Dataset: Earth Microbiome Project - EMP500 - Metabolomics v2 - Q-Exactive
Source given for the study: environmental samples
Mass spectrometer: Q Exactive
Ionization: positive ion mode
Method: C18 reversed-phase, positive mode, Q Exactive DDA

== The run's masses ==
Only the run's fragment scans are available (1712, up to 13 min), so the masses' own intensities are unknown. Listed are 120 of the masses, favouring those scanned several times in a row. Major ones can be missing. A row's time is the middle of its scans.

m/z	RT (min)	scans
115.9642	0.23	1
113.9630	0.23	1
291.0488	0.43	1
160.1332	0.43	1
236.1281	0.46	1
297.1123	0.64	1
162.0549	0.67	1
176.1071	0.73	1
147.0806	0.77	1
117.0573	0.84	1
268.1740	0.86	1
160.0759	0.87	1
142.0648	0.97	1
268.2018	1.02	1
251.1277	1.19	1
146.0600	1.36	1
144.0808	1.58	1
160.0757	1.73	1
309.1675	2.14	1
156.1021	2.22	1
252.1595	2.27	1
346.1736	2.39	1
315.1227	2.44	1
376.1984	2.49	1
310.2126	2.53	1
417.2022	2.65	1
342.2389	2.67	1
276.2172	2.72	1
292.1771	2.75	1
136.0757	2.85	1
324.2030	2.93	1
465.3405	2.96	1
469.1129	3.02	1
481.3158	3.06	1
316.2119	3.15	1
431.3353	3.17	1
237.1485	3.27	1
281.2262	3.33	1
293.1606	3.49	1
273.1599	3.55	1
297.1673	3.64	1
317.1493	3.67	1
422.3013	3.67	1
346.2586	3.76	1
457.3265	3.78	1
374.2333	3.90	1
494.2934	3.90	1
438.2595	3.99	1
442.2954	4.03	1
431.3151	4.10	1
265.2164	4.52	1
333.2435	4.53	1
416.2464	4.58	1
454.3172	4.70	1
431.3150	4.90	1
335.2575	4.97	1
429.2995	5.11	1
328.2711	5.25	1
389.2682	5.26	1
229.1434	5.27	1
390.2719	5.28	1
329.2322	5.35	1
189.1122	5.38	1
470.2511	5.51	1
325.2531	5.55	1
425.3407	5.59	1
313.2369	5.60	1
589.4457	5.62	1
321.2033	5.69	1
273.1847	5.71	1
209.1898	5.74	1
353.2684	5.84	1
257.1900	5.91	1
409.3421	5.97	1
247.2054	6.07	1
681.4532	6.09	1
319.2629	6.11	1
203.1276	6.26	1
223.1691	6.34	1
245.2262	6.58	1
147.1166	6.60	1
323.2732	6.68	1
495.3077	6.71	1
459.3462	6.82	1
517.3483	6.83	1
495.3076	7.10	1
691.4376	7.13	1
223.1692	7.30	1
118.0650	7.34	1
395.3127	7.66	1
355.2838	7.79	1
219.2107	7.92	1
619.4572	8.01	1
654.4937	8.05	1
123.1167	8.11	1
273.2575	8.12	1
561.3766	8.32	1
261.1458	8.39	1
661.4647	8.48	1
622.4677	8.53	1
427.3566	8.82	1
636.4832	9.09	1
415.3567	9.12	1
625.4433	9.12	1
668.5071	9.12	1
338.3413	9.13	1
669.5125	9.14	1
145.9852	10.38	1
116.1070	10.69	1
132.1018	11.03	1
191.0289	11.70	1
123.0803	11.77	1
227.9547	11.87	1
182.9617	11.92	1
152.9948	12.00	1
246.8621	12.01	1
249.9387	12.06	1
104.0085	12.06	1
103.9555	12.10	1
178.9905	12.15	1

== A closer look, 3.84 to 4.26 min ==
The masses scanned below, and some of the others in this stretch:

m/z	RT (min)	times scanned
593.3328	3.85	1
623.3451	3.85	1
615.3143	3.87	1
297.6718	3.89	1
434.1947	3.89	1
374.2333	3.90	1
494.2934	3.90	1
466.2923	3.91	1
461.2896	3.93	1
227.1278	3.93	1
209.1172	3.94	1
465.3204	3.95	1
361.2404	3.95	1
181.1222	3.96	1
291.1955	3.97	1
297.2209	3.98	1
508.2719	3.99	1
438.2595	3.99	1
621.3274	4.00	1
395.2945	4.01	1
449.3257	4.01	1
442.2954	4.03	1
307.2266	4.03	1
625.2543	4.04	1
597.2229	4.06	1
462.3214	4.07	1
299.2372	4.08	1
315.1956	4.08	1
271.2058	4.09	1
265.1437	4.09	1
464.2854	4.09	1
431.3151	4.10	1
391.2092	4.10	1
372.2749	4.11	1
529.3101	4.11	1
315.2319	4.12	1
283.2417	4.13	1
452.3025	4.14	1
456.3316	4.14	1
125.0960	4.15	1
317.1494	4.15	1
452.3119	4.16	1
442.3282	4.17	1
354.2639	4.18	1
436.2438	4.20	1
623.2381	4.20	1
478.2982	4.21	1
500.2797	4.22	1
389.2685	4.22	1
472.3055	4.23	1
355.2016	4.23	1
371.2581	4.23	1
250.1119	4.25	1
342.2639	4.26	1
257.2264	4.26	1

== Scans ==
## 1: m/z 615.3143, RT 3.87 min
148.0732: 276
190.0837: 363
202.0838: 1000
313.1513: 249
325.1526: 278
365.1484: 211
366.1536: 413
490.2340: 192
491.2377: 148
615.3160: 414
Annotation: [M+Na]+ of C33H44N4O6; best candidate, uncertain: Urobilinogen, CCC1=C(C)C(Cc2[nH]c(Cc3[nH]c(CC4NC(=O)C(C)=C4CC)c(C)c3CCC(=O)O)c(CCC(=O)O)c2C)NC1=O.
Peak assignments: 148.0732 = C7H11NNaO+; 190.0837 = C9H13NNaO2+; 202.0838 = C10H13NNaO2+; 325.1526 = C17H22N2NaO3+; 365.1484 = C21H21N2O4+; 491.2377 = C26H34N3NaO5+•; 615.3160 = precursor
Ranked candidates for C33H44N4O6 [M+Na]+: Urobilinogen, CCC1=C(C)C(Cc2[nH]c(Cc3[nH]c(CC4NC(=O)C(C)=C4CC)c(C)c3CCC(=O)O)c(CCC(=O)O)c2C)NC1=O: 62%; CCC1=C(C)C(Cc2[nH]c(Cc3[nH]c(CC4NC(=O)C(CC)=C4C)c(C)c3CCC(=O)O)c(CCC(=O)O)c2C)NC1=O: 4%; none of these: 34%

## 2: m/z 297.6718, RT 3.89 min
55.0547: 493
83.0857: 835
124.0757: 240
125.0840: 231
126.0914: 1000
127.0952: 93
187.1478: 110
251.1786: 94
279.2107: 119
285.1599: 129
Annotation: Low-mass fragments fit 83.0857 C6H11+. No confident formula. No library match.

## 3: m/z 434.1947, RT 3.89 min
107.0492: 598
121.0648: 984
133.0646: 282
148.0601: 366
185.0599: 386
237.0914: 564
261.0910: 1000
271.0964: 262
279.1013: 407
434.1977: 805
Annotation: Best ion formula, uncertain: C26H28NO5+.
Peak assignments: 107.0492 = C7H7O+; 121.0648 = C8H9O+; 133.0646 = C9H9O+; 148.0601 = C5H10NO4+; 185.0599 = C12H9O2+; 237.0914 = C16H13O2+ loss of C10H15NO3; 261.0910 = C18H13O2+ loss of C8H15NO3; 271.0964 = C16H15O4+ loss of C10H13NO; 279.1013 = C18H15O3+ loss of C8H13NO2; 434.1977 = precursor

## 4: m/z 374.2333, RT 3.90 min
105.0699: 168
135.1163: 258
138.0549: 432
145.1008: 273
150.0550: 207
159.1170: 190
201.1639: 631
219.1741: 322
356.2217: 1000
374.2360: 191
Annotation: Composition C22H32NO4+; not identified further.
Peak assignments: 105.0699 = C8H9+; 138.0549 = C7H8NO2+; 145.1008 = C11H13+; 150.0550 = C8H8NO2+; 159.1170 = C12H15+; 201.1639 = C15H21+ loss of C7H11NO4; 219.1741 = C15H23O+ loss of C7H9NO3; 356.2217 = C22H30NO3+ loss of H2O; 374.2360 = precursor

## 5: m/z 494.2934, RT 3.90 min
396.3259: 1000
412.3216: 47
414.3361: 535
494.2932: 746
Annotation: C27H44NO5S+; most likely C27H43NO5S as [M+H]+. No structure assigned.
Peak assignments: 396.3259 = C27H42NO+ loss of H2O4S; 412.3216 = C27H42NO2+ loss of H2O3S; 414.3361 = C27H44NO2+ loss of SO3; 494.2932 = precursor

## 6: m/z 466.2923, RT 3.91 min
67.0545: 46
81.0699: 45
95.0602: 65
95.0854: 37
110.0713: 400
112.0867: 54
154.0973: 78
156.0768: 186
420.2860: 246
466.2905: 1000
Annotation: Best ion formula, uncertain: C24H40N3O6+.
Peak assignments: 67.0545 = C5H7+; 81.0699 = C6H9+; 95.0602 = C5H7N2+; 95.0854 = C7H11+; 110.0713 = C5H8N3+; 112.0867 = C5H10N3+; 154.0973 = C7H12N3O+; 156.0768 = C6H10N3O2+; 420.2860 = C23H38N3O4+ loss of CH2O2; 466.2905 = precursor

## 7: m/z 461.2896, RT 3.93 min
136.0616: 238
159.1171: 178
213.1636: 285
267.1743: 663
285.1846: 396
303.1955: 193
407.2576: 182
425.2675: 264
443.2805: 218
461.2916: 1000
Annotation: Precursor ion composition C27H41O6+; no structure assigned.
Peak assignments: 159.1171 = C12H15+; 213.1636 = C16H21+; 267.1743 = C19H23O+ loss of C8H18O5; 285.1846 = C19H25O2+ loss of C8H16O4; 303.1955 = C19H27O3+ loss of C8H14O3; 407.2576 = C27H35O3+ loss of 3 H2O; 425.2675 = C27H37O4+ loss of 2 H2O; 461.2916 = precursor

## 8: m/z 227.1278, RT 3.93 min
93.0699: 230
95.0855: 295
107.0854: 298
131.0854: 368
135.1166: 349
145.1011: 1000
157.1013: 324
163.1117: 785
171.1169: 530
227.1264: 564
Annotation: Neutral losses: CH2O2 + H2O to 163.1117, C5H8O4 to 95.0855. Low-mass fragments fit 163.1117 C11H15O+, 107.0854 C8H11+, 95.0855 C7H11+, 93.0699 C7H9+. No confident formula. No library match.

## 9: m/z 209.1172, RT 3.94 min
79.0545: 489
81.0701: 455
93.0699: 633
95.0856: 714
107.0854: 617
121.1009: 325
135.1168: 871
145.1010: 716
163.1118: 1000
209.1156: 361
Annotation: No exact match. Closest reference: Dihydroactinidiolide, CC1(C)CCCC2(C)OC(=O)C=C12 ([M+H]+ 181.1223), shifted by +27.9949 (+CO). Likely C12H16O3, observed as [M+H]+. The link is tentative.
Peak assignments: 79.0545 = C6H7+ loss of C6H10O3; 81.0701 = C6H9+ loss of C6H8O3; 93.0699 = C7H9+ loss of C5H8O3; 95.0856 = C7H11+ loss of C5H6O3; 107.0854 = C8H11+ loss of C4H6O3; 145.1010 = C11H13+ loss of CH2O2 + H2O; 163.1118 = C11H15O+ loss of CH2O2; 209.1156 = precursor

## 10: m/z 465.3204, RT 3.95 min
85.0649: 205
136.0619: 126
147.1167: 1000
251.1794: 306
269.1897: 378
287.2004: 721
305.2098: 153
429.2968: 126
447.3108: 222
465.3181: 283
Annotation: C27H45O6+; most likely C27H44O6 as [M+H]+. No structure assigned.
Peak assignments: 85.0649 = C5H9O+; 251.1794 = C19H23+; 287.2004 = C19H27O2+ loss of C8H18O4; 447.3108 = C27H43O5+ loss of H2O; 465.3181 = precursor
Ranked candidates for C27H44O6 [M+H]+: atroviolacegenin, CC1C2C(CC3C4CC(O)C5CC(O)C(O)CC5(C)C4CCC32C)OC12CCC(CO)CO2: 10%; none of these: 90%

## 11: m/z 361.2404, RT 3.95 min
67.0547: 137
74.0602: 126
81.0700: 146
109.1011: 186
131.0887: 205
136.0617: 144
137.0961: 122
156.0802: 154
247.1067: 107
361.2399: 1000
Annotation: Low-mass fragments fit 156.0802 C11H10N+, 137.0961 C9H13O+, 136.0617 C5H6N5+, 109.1011 C8H13+, 81.0700 C6H9+, 74.0602 C3H8NO+, 67.0547 C5H7+. Commonly read as 136.0617 (protonated adenine), though other structures fit. No confident formula. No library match.

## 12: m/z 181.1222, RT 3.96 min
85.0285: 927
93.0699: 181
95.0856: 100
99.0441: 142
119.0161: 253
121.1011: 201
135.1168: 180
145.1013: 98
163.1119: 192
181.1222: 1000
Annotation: Composition C11H17O2+; not identified further. A better scan would help confirm this.
Peak assignments: 85.0285 = C4H5O2+ loss of C7H12; 93.0699 = C7H9+ loss of C4H8O2; 95.0856 = C7H11+ loss of C4H6O2; 99.0441 = C5H7O2+ loss of C6H10; 145.1013 = C11H13+ loss of 2 H2O; 163.1119 = C11H15O+ loss of H2O; 181.1222 = precursor

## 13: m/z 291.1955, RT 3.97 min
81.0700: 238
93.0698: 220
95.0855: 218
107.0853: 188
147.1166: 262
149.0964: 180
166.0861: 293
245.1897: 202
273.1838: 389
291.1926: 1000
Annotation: Neutral losses: H2O to 273.1838, CH2O2 to 245.1897. Low-mass fragments fit 149.0964 C10H13O+, 107.0853 C8H11+, 95.0855 C7H11+, 93.0698 C7H9+, 81.0700 C6H9+. No confident formula. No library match.

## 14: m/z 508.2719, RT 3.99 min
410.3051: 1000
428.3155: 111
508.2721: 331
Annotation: C27H42NO6S+; most likely C27H41NO6S as [M+H]+. No structure assigned. Likely class: Steroids and steroid derivatives.
Peak assignments: 410.3051 = C27H40NO2+ loss of H2O4S; 428.3155 = C27H42NO3+ loss of SO3; 508.2721 = precursor

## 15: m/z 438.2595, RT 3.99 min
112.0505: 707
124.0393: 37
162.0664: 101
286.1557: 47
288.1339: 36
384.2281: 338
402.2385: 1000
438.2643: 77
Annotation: C22H36N3O6+; most likely C22H35N3O6 as [M+H]+. No structure assigned.
Peak assignments: 112.0505 = C4H6N3O+; 162.0664 = C8H8N3O+; 384.2281 = C22H30N3O3+ loss of 3 H2O; 402.2385 = C22H32N3O4+ loss of 2 H2O; 438.2643 = precursor

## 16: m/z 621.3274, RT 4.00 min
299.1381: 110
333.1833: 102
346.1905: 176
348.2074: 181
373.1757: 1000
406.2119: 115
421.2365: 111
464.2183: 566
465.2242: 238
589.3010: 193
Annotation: Best ion formula, uncertain: C34H45N4O7+.
Peak assignments: 299.1381 = C17H19N2O3+; 333.1833 = C21H23N3O+•; 346.1905 = C22H24N3O+; 348.2074 = C22H26N3O+; 373.1757 = C20H25N2O5+; 406.2119 = C24H28N3O3+; 421.2365 = C27H33O4+; 464.2183 = C26H30N3O5+ loss of C8H15NO2; 589.3010 = C33H41N4O6+ loss of CH4O

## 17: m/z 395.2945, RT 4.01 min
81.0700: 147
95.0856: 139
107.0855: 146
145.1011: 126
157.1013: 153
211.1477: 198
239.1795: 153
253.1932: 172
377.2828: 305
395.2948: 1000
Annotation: Low-mass fragments fit 157.1013 C12H13+, 145.1011 C11H13+, 107.0855 C8H11+, 95.0856 C7H11+, 81.0700 C6H9+. No confident formula. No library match.

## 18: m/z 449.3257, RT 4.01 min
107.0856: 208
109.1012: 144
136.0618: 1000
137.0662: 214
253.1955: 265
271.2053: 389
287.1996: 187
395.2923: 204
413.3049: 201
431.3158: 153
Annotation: Composition C27H45O5+; not identified further. Another ion of the same compound would help confirm this.
Peak assignments: 107.0856 = C8H11+; 109.1012 = C8H13+; 271.2053 = C19H27O+ loss of C8H18O4; 287.1996 = C19H27O2+ loss of C8H18O3; 413.3049 = C27H41O3+ loss of 2 H2O; 431.3158 = C27H43O4+ loss of H2O

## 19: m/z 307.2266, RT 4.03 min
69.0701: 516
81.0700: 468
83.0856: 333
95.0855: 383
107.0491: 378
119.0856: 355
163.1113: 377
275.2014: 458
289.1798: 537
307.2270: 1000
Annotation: Composition C19H31O3+; not identified further.
Peak assignments: 69.0701 = C5H9+; 81.0700 = C6H9+; 83.0856 = C6H11+; 95.0855 = C7H11+; 107.0491 = C7H7O+; 119.0856 = C9H11+ loss of C10H20O3; 163.1113 = C11H15O+ loss of C8H16O2; 307.2270 = precursor
Ranked candidates for C19H30O3 [M+H]+: CCC=CCC1C(=O)C=CC1CCCCCCCC(=O)OC: 10%; none of these: 90%

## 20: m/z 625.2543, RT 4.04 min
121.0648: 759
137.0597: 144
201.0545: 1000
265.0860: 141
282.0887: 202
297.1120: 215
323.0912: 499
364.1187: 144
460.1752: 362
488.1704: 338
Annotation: Tentatively Cannabisin D, COc1cc(C2c3cc(O)c(OC)cc3C=C(C(=O)NCCc3ccc(O)cc3)C2C(=O)NCCc2ccc(O)cc2)ccc1O or a related isomer (C36H36N2O8, [M+H]+).
Peak assignments: 121.0648 = C8H9O+; 137.0597 = C8H9O2+; 201.0545 = C12H9O3+; 265.0860 = C17H13O3+; 282.0887 = C17H14O4+•; 297.1120 = C18H17O4+; 323.0912 = C19H15O5+; 364.1187 = C21H18NO5+; 460.1752 = C27H26NO6+ loss of C9H11NO2; 488.1704 = C28H26NO7+ loss of C8H11NO
Ranked candidates for C36H36N2O8 [M+H]+: Cannabisin D, COc1cc(C2c3cc(O)c(OC)cc3C=C(C(=O)NCCc3ccc(O)cc3)C2C(=O)NCCc2ccc(O)cc2)ccc1O: 32%; COc1cc(C2c3cc(O)c(OC)cc3C(=CC(=O)NCCc3ccc(O)cc3)C2C(=O)NCCc2ccc(O)cc2)ccc1O: 8%; Grossamide or its isomer, COc1cc(C2Oc3c(OC)cc(C=CC(=O)NCCc4ccc(O)cc4)cc3C2C(=O)NCCc2ccc(O)cc2)ccc1O: 6%; Heliotropamide, COc1cc(C=C2C(=O)N(CCc3ccc(O)cc3)C(c3ccc(O)c(OC)c3)C2C(=O)NCCc2ccc(O)cc2)ccc1O: 3%; COc1cc(C=C(C(=O)NCCc2ccc(O)cc2)C(=Cc2ccc(O)c(OC)c2)C(=O)NCCc2ccc(O)cc2)ccc1O: 3%; none of these: 48%

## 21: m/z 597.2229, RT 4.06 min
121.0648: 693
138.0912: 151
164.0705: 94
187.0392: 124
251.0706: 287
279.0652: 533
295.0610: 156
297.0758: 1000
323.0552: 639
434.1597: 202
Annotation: C34H33N2O8+; most likely C34H32N2O8 as [M+H]+. No structure assigned.
Peak assignments: 121.0648 = C8H9O+; 138.0912 = C8H12NO+; 164.0705 = C9H10NO2+; 187.0392 = C11H7O3+; 251.0706 = C16H11O3+; 279.0652 = C17H11O4+; 297.0758 = C17H13O5+; 323.0552 = C18H11O6+; 434.1597 = C25H24NO6+ loss of C9H9NO2
Ranked candidates for C34H32N2O8 [M+H]+: O=C(C=Cc1cc(O)c2c(c1)C(C(=O)NCCc1ccc(O)cc1)C(c1ccc(O)c(O)c1)O2)NCCc1ccc(O)cc1: 49%; none of these: 51%

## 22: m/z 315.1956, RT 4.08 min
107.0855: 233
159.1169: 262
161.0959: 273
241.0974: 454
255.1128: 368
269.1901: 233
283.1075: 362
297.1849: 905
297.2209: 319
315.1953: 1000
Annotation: Composition C20H27O3+; not identified further.
Peak assignments: 107.0855 = C8H11+; 159.1169 = C12H15+ loss of C8H12O3; 161.0959 = C11H13O+ loss of C9H14O2; 269.1901 = C19H25O+ loss of CH2O2; 297.1849 = C20H25O2+ loss of H2O; 315.1953 = precursor

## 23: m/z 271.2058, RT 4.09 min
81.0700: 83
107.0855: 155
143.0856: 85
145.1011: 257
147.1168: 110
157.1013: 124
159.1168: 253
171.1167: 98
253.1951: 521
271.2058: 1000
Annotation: Composition C19H27O+; not identified further.
Peak assignments: 81.0700 = C6H9+ loss of C13H18O; 107.0855 = C8H11+ loss of C11H16O; 143.0856 = C11H11+ loss of C8H16O; 145.1011 = C11H13+ loss of C8H14O; 157.1013 = C12H13+ loss of C7H14O; 159.1168 = C12H15+ loss of C7H12O; 171.1167 = C13H15+ loss of C6H12O; 253.1951 = C19H25+ loss of H2O; 271.2058 = precursor

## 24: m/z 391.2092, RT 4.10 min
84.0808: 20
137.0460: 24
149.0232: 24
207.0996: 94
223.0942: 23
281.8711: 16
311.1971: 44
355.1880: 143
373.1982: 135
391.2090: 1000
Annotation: Neutral losses: H2O to 373.1982, 2 H2O to 355.1880. Low-mass fragments fit 137.0460 C5H5N4O+, 84.0808 C5H10N+. Candidate ion formulas, none certain: C18H27N6O4+, score 0.14. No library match.

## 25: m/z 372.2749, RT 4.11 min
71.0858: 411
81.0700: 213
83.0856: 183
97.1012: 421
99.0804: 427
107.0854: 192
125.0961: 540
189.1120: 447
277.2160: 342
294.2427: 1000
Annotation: C20H38NO5+; most likely C20H37NO5 as [M+H]+. No structure assigned.
Peak assignments: 71.0858 = C5H11+; 81.0700 = C6H9+; 83.0856 = C6H11+; 97.1012 = C7H13+; 99.0804 = C6H11O+; 107.0854 = C8H11+; 125.0961 = C8H13O+; 189.1120 = C9H17O4+ loss of C11H21NO; 277.2160 = C18H29O2+; 294.2427 = C18H32NO2+ loss of C2H6O3

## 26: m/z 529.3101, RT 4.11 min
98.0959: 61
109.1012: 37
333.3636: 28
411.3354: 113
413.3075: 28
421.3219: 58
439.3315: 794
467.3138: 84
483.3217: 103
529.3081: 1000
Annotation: Low-mass fragments fit 98.0959 C6H12N+. Candidate ion formulas, none certain: C30H45N2O4S+, score 0.10. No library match.

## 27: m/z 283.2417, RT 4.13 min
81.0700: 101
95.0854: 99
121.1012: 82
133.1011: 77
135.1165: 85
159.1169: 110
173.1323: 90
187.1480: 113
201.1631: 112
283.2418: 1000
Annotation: The ion is best explained as C21H31+.
Peak assignments: 81.0700 = C6H9+; 95.0854 = C7H11+ loss of C14H20; 159.1169 = C12H15+ loss of C9H16; 173.1323 = C13H17+ loss of C8H14; 187.1480 = C14H19+ loss of C7H12; 201.1631 = C15H21+ loss of C6H10; 283.2418 = precursor

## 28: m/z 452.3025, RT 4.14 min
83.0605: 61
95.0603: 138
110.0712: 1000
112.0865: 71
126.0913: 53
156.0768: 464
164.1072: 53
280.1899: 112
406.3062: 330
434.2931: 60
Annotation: Low-mass fragments fit 164.1072 C10H14NO+, 156.0768 C6H10N3O2+, 126.0913 C7H12NO+, 112.0865 C5H10N3+, 110.0712 C5H8N3+, 95.0603 C5H7N2+, 83.0605 C4H7N2+. Commonly read as 110.0712 (histidine immonium), though other structures fit. No confident formula. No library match.

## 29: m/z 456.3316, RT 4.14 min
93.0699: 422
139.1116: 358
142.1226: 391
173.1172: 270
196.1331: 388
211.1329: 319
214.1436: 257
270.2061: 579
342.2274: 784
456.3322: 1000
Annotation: Best ion formula, uncertain: C25H46NO6+.
Peak assignments: 93.0699 = C7H9+; 139.1116 = C9H15O+; 142.1226 = C8H16NO+; 173.1172 = C9H17O3+; 196.1331 = C11H18NO2+; 211.1329 = C12H19O3+; 214.1436 = C11H20NO3+; 270.2061 = C15H28NO3+ loss of C10H18O3; 342.2274 = C18H32NO5+ loss of C7H14O; 456.3322 = precursor

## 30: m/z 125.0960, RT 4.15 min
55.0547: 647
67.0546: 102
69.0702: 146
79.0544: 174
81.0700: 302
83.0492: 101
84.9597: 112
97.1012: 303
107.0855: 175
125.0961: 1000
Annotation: C8H13O+; most likely C8H12O as [M+H]+. No structure assigned.
Peak assignments: 55.0547 = C4H7+ loss of C4H6O; 67.0546 = C5H7+ loss of C3H6O; 69.0702 = C5H9+ loss of C3H4O; 79.0544 = C6H7+ loss of C2H6O; 81.0700 = C6H9+ loss of C2H4O; 83.0492 = C5H7O+ loss of C3H6; 97.1012 = C7H13+ loss of CO; 107.0855 = C8H11+ loss of H2O; 125.0961 = precursor

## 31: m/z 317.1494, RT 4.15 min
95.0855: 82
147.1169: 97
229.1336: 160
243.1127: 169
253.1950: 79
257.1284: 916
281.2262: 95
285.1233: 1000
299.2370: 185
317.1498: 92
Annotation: Best ion formula, uncertain: C17H21N2O4+.
Peak assignments: 95.0855 = C7H11+; 229.1336 = C14H17N2O+ loss of C3H4O3; 243.1127 = C14H15N2O2+ loss of C3H6O2; 257.1284 = C15H17N2O2+ loss of C2H4O2; 285.1233 = C16H17N2O3+ loss of CH4O; 317.1498 = precursor

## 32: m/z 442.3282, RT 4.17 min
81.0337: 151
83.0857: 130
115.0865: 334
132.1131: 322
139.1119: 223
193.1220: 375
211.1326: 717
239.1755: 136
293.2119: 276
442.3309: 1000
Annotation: Best ion formula, uncertain: C26H45NNaO3+. Another ion of the same compound would help confirm this.
Peak assignments: 81.0337 = C5H5O+; 83.0857 = C6H11+; 139.1119 = C9H15O+; 193.1220 = C12H17O2+; 211.1326 = C12H19O3+; 442.3309 = precursor

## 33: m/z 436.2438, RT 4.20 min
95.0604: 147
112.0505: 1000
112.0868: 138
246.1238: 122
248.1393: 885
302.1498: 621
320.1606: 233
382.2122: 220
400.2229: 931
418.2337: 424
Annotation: C22H34N3O6+; most likely C22H33N3O6 as [M+H]+. No structure assigned.
Peak assignments: 95.0604 = C5H7N2+; 112.0505 = C4H6N3O+; 112.0868 = C5H10N3+; 246.1238 = C13H16N3O2+ loss of C9H18O4; 248.1393 = C13H18N3O2+ loss of C9H16O4; 302.1498 = C16H20N3O3+ loss of C6H14O3; 320.1606 = C16H22N3O4+ loss of C6H12O2; 382.2122 = C22H28N3O3+ loss of 3 H2O; 400.2229 = C22H30N3O4+ loss of 2 H2O; 418.2337 = C22H32N3O5+ loss of H2O

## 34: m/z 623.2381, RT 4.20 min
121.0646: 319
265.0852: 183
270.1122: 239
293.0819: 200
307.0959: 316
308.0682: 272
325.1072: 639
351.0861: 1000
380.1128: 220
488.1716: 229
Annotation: C36H35N2O8+; most likely C36H34N2O8 as [M+H]+. No structure assigned. Likely class: 2-arylbenzofuran flavonoids.
Peak assignments: 121.0646 = C8H9O+; 265.0852 = C17H13O3+; 270.1122 = C16H16NO3+; 307.0959 = C19H15O4+; 308.0682 = C18H12O5+•; 325.1072 = C19H17O5+; 351.0861 = C20H15O6+; 380.1128 = C21H18NO6+; 488.1716 = C28H26NO7+ loss of C8H9NO

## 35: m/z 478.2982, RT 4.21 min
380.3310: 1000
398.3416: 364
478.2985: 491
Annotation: Best ion formula, uncertain: C27H44NO4S+.
Peak assignments: 380.3310 = C27H42N+ loss of H2O4S; 398.3416 = C27H44NO+ loss of SO3; 478.2985 = precursor

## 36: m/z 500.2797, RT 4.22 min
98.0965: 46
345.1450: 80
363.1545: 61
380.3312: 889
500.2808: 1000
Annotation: Composition C27H43NNaO4S+; not identified further. Another ion of the same compound would help confirm this.

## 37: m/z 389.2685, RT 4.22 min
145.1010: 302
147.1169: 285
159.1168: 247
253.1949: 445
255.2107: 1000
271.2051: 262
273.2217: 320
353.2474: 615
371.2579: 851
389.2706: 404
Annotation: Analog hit: a known compound | CC(C(O)CC(=O)O)C1CCC2C3C(O)CC4CC(O)CCC4(C)C3CCC12C | [M+H-H2O]+ | delta -2.0157 | -H2. Ion formula C24H37O4+. The formula is firmer than the structure.
Peak assignments: 145.1010 = C11H13+; 159.1168 = C12H15+; 253.1949 = C19H25+ loss of C5H12O4; 255.2107 = C19H27+ loss of C5H10O4; 271.2051 = C19H27O+ loss of C5H10O3; 273.2217 = C19H29O+ loss of C5H8O3; 353.2474 = C24H33O2+ loss of 2 H2O; 371.2579 = C24H35O3+ loss of H2O; 389.2706 = precursor

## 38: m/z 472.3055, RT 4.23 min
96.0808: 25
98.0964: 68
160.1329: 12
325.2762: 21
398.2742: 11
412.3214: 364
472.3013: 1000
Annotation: Candidate ion formulas, none certain: C28H42NO5+, score 0.89. If C28H42NO5+: fragment formulas: 98.0964 C6H12N+, 96.0808 C6H10N+. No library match.

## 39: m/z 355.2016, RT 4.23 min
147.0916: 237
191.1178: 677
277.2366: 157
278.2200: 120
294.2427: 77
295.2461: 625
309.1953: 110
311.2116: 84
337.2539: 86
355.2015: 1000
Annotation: Composition C21H27N2O3+; not identified further. A better scan would help confirm this.
Peak assignments: 147.0916 = C9H11N2+; 191.1178 = C11H15N2O+ loss of C10H12O2; 309.1953 = C20H25N2O+ loss of CH2O2; 311.2116 = C20H27N2O+ loss of CO2; 355.2015 = precursor

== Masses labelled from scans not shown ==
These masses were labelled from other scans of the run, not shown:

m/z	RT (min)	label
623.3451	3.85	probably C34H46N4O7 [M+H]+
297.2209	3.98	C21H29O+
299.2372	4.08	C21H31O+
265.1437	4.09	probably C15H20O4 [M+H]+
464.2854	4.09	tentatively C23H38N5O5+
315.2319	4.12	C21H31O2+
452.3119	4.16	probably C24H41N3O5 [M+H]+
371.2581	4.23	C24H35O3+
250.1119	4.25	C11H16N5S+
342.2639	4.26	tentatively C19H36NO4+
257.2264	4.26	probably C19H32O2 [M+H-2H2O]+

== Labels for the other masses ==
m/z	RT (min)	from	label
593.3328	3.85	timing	probably [M+H]+ of the molecule that gives 615.3143 (tentatively Urobilinogen)
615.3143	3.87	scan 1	tentatively Urobilinogen, C33H44N4O6 [M+Na]+
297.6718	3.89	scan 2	not assigned
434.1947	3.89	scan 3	tentatively C26H28NO5+
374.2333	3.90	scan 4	C22H32NO4+
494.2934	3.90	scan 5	probably C27H43NO5S [M+H]+
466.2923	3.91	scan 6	tentatively C24H40N3O6+
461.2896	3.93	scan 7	C27H41O6+
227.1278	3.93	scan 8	not assigned
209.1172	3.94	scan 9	probably C12H16O3 [M+H]+
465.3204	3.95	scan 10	probably C27H44O6 [M+H]+
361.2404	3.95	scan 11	not assigned
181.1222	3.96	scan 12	probably C11H17O2+
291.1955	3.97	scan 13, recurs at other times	not assigned (perhaps background, or a peak's tail)
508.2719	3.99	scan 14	probably C27H41NO6S [M+H]+
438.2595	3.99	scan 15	probably C22H35N3O6 [M+H]+
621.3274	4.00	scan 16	tentatively C34H45N4O7+
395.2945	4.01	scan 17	not assigned
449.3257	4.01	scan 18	probably C27H45O5+
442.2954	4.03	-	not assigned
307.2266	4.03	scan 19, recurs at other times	C19H31O3+ (perhaps background, or a peak's tail)
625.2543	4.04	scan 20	tentatively Cannabisin D or an isomer, C36H36N2O8 [M+H]+
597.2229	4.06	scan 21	probably C34H32N2O8 [M+H]+
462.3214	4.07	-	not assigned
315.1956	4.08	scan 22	C20H27O3+
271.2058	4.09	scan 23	C19H27O+
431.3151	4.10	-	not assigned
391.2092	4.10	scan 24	not assigned
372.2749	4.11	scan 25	probably C20H37NO5 [M+H]+
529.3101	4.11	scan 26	not assigned
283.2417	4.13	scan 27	C21H31+
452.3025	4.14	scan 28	not assigned
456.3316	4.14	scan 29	tentatively C25H46NO6+
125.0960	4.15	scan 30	probably C8H12O [M+H]+
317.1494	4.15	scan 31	tentatively C17H21N2O4+
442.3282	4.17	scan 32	tentatively C26H45NNaO3+
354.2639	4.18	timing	probably [M+H-H2O]+ of the molecule that gives 372.2749 (C20H37NO5)
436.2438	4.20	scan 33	probably C22H33N3O6 [M+H]+
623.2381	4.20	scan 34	probably C36H34N2O8 [M+H]+
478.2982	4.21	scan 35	tentatively C27H44NO4S+
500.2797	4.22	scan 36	probably C27H43NNaO4S+
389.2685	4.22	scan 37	C24H37O4+
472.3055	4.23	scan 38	not assigned
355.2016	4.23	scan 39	probably C21H27N2O3+

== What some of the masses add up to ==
- At 3.87 min, 2 masses probably come from one molecule, tentatively Urobilinogen (C33H44N4O6): 615.3143 [M+Na]+ and 593.3328 [M+H]+.
- At 4.11 min, 2 masses probably come from one molecule, C20H37NO5: 372.2749 [M+H]+ and 354.2639 [M+H-H2O]+.